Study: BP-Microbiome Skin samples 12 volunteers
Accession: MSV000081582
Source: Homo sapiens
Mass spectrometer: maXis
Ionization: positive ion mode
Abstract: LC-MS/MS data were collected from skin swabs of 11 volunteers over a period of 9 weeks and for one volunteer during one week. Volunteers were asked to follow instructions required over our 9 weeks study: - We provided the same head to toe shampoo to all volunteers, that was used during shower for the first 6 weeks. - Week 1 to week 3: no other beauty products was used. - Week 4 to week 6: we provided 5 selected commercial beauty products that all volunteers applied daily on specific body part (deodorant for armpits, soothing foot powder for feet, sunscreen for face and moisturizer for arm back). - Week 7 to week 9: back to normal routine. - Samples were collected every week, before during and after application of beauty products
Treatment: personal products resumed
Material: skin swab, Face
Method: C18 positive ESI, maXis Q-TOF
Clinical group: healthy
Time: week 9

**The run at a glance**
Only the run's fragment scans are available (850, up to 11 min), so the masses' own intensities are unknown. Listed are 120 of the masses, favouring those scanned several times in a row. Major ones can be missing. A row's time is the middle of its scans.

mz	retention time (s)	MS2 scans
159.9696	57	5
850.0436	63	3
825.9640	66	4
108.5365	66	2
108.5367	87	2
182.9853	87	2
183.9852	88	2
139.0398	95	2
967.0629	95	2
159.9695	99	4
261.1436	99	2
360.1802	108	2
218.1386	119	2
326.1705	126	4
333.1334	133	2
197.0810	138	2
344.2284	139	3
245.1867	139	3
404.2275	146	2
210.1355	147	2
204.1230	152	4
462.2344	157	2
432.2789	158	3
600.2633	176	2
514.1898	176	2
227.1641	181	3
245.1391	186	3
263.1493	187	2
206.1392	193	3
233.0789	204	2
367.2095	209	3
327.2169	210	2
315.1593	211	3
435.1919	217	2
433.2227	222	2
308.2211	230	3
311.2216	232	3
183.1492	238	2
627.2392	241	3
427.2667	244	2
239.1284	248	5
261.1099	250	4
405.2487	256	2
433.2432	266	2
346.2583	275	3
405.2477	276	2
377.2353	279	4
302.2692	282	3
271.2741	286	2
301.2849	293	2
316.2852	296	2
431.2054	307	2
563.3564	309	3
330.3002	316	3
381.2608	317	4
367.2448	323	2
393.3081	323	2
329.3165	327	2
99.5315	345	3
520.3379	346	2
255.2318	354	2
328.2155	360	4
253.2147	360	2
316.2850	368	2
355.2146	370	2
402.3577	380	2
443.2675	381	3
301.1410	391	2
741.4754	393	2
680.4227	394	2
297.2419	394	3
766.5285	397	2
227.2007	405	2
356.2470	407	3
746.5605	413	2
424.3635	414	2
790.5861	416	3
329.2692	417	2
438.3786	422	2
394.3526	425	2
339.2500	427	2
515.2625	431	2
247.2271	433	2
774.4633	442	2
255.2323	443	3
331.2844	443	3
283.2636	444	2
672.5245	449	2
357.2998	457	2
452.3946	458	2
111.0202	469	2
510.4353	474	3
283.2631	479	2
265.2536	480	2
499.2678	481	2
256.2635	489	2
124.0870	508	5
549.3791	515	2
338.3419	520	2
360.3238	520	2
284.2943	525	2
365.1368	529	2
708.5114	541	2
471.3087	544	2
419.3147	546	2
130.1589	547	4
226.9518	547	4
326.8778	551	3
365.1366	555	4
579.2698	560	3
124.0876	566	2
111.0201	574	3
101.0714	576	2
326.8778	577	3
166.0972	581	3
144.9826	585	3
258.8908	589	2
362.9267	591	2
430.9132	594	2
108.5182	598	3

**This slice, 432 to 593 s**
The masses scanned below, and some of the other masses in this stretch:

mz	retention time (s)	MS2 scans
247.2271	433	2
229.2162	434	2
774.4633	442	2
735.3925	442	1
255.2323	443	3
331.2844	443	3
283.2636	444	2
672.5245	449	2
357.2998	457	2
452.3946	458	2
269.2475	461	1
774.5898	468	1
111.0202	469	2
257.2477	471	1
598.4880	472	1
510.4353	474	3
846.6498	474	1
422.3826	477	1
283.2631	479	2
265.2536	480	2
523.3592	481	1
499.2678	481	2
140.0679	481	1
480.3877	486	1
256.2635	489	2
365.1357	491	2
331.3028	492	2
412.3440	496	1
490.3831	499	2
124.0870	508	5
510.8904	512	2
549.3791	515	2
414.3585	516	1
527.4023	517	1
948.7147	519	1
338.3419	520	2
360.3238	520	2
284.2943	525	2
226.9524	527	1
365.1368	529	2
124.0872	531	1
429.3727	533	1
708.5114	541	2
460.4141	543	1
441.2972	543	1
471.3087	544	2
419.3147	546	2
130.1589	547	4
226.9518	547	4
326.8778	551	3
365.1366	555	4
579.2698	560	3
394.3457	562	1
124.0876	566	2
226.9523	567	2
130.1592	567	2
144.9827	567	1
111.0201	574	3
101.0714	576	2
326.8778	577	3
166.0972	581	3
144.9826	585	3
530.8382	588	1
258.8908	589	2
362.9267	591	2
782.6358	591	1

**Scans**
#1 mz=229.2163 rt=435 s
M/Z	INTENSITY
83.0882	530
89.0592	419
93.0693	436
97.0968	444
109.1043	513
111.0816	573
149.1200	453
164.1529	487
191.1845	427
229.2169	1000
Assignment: [M+H]+ of C14H28O2; a weak lead is Myristic acid, CCCCCCCCCCCCCC(=O)O or something close to it.

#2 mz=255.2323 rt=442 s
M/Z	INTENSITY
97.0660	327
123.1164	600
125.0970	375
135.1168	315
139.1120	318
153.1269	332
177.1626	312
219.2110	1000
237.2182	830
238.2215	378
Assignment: Composition C16H31O2+; not identified further.

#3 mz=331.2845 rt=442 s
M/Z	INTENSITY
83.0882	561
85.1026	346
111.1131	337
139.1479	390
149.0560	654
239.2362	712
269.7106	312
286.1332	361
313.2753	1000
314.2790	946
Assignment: Composition C19H39O4+; not identified further. Much of the strong signal is not assigned to this ion.

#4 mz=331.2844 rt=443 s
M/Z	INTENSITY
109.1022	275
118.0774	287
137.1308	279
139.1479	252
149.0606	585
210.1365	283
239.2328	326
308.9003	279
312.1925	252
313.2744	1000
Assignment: Tentative composition C19H39O4+.

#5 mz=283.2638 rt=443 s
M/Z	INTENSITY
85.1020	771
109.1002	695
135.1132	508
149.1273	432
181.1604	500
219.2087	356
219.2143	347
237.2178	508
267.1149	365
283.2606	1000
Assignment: Tentative composition C18H35O2+.

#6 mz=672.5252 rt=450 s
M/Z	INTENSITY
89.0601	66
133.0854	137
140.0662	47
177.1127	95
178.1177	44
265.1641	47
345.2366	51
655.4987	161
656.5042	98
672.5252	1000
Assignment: Tentative composition C34H74NO11+.

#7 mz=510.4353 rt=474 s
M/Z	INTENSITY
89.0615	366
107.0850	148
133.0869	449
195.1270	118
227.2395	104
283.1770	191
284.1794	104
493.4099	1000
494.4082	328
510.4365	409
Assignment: Tentative composition C27H60NO7+. This ion alone may not settle the call.
Fragment ions: 107.0850 C8H11+; 283.1770 C12H27O7+; 493.4099 C27H57O7+; 494.4082 C26H56NO7+; 510.4365 C27H60NO7+ precursor

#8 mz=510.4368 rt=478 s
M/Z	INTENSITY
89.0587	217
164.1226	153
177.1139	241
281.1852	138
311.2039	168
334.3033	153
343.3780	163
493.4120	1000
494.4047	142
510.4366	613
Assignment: Composition C27H60NO7+; not identified further. Likely class: Organooxygen compounds. A better scan would help confirm this.
Fragment ions: 311.2039 C14H31O7+; 493.4120 C27H57O7+; 494.4047 C26H56NO7+; 510.4366 C27H60NO7+ precursor

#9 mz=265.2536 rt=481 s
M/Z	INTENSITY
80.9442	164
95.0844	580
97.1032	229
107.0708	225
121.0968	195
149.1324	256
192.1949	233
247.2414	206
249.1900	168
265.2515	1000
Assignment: Tentative composition C18H33O+.

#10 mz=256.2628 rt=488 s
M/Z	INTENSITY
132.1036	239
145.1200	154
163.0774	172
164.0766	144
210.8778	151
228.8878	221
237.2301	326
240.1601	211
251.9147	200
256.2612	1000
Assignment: Tentative composition C16H34NO+. A better scan would help confirm this. Much of the strong signal is not assigned to this ion.

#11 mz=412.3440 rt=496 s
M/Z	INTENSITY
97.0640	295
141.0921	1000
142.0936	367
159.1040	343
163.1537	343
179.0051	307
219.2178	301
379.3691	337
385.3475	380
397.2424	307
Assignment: Tentative composition C24H46NO4+. A better scan would help confirm this. Much of the strong signal is not assigned to this ion.

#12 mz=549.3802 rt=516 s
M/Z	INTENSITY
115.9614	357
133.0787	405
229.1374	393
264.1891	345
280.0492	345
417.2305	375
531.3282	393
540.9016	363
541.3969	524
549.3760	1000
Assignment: Tentative composition C30H54NaO7+. This ion alone may not settle the call. Much of the strong signal is not assigned to this ion.

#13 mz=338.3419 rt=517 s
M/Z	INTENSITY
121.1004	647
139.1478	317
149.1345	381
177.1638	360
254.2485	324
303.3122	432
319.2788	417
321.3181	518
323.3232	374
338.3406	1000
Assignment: Tentative composition C22H44NO+.

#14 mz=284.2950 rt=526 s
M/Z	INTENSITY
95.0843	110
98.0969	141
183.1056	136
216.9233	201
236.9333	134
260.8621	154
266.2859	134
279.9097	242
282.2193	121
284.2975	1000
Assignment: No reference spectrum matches. Formula: undetermined. Small ions: 98.0969 C6H12N+.

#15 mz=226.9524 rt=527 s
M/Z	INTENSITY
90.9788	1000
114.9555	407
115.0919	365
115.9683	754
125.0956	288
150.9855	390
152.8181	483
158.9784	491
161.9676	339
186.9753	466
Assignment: Likely salt cluster ion. A better scan would help confirm this.

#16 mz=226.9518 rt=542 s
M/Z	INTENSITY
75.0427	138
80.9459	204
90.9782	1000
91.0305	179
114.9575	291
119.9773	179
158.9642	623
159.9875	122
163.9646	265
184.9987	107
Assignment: Likely salt cluster ion.

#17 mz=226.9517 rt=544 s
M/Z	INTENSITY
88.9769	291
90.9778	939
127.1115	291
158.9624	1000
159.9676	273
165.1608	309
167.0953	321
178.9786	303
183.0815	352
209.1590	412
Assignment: Likely salt cluster ion. A better scan would help confirm this.

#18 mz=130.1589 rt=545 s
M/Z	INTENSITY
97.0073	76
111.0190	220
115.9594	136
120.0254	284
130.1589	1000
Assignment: Tentative composition C8H20N+.

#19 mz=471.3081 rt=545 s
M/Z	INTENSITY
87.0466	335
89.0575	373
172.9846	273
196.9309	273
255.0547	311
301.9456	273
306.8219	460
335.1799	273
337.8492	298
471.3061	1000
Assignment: Tentative composition C27H44NaO5+. This ion alone may not settle the call. Much of the strong signal is not assigned to this ion.

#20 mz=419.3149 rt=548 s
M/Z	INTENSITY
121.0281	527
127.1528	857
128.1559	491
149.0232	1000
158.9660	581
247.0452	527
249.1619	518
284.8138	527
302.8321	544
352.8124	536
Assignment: Tentative composition C26H43O4+. Much of the strong signal is not assigned to this ion.

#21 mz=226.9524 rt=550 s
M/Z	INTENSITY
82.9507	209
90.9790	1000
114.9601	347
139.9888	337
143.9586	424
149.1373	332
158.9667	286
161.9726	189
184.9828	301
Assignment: Likely salt cluster ion. A better scan would help confirm this.

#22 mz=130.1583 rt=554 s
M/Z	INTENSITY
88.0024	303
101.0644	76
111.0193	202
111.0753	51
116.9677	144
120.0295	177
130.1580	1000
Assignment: Tentative composition C8H20N+.

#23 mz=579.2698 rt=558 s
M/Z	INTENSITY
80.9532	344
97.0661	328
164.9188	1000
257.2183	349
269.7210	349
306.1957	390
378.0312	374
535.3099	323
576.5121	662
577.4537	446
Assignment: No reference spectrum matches. Formula: undetermined. Small ions: 97.0661 C6H9O+.

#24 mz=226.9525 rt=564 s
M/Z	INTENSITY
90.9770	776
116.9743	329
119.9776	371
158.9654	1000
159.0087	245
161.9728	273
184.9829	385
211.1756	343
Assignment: Likely salt cluster ion. A better scan would help confirm this.

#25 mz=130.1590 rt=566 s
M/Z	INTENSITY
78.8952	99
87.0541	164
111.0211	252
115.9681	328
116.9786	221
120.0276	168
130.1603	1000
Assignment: Composition C8H20N+; not identified further. A better scan would help confirm this.

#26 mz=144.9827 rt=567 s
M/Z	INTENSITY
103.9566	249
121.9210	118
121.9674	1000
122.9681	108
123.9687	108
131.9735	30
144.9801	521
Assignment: Likely inorganic or metal-containing ion.

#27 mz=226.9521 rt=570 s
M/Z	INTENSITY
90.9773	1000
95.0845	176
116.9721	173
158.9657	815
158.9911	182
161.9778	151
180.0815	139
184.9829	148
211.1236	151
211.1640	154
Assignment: Likely salt cluster ion. A better scan would help confirm this.

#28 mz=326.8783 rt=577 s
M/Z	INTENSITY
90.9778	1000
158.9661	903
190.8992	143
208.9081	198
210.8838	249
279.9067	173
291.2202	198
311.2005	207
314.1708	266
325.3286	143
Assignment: Likely inorganic or metal-containing ion.

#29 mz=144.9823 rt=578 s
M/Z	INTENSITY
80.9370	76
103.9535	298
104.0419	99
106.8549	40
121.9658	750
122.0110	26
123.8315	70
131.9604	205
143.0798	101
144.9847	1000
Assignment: Likely inorganic or metal-containing ion.

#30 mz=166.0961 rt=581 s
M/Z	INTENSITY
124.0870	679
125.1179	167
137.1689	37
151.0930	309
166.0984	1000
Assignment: Ion C8H12N3O+, likely [M+H]+ of C8H11N3O; structure open. A better scan would help confirm this.
Fragment ions: 124.0870 C6H10N3+; 166.0984 C8H12N3O+ precursor
Candidates for C8H11N3O [M+H]+, with the chance of each: N-(2,4-diaminophenyl)acetamide, CC(=O)Nc1ccc(N)cc1N 0.05; CC(=O)Nc1nc(N)ccc1C (in silico) 0.03; CC(=O)Nc1ccc(C)c(N)n1 (in silico) 0.03; other 0.89

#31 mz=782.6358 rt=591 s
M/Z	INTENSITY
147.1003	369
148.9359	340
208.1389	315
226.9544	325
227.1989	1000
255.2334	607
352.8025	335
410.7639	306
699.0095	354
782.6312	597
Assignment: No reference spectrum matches. Formula: undetermined.

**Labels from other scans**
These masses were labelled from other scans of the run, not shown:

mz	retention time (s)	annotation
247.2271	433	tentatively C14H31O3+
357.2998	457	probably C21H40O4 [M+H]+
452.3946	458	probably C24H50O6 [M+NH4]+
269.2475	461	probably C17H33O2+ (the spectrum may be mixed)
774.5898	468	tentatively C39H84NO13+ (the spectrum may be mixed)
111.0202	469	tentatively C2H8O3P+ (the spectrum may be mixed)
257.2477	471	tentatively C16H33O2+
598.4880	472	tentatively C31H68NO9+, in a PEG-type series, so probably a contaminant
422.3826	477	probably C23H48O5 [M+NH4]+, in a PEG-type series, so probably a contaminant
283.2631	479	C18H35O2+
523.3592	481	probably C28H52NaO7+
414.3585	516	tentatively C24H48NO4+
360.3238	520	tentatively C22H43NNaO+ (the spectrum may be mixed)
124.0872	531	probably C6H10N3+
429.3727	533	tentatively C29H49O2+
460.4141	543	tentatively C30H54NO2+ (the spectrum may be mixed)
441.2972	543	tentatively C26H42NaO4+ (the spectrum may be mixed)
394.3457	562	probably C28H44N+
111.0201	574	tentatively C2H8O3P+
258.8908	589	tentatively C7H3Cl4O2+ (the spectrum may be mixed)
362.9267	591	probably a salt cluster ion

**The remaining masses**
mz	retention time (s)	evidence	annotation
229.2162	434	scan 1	tentatively Myristic acid or an isomer, C14H28O2 [M+H]+
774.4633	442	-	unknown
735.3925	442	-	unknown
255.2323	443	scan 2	probably C16H31O2+
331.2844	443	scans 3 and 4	probably C19H39O4+ (the spectrum may be mixed)
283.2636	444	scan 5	tentatively C18H35O2+
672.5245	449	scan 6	tentatively C34H74NO11+
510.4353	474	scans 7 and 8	tentatively C27H60NO7+, in a PEG-type series, so probably a contaminant
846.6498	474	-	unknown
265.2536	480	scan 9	tentatively C18H33O+
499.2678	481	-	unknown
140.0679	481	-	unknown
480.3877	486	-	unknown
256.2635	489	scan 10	tentatively C16H34NO+ (the spectrum may be mixed)
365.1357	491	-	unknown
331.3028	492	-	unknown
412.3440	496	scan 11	tentatively C24H46NO4+ (the spectrum may be mixed)
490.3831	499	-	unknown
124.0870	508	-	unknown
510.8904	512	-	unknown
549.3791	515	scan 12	tentatively C30H54NaO7+ (the spectrum may be mixed)
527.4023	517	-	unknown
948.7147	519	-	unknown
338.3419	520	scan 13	tentatively C22H44NO+
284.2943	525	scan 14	unknown
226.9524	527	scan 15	probably a salt cluster ion
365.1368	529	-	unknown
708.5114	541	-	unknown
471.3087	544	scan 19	tentatively C27H44NaO5+ (the spectrum may be mixed)
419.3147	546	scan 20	tentatively C26H43O4+ (the spectrum may be mixed)
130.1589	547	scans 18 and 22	tentatively C8H20N+
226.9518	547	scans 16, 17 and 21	probably a salt cluster ion
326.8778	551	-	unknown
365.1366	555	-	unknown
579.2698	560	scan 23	unknown
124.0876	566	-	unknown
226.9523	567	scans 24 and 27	probably a salt cluster ion
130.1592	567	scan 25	probably C8H20N+
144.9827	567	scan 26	probably an inorganic or metal-containing ion
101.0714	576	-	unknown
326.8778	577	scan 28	probably an inorganic or metal-containing ion
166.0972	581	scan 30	probably C8H11N3O [M+H]+
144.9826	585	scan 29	probably an inorganic or metal-containing ion
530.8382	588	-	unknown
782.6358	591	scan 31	unknown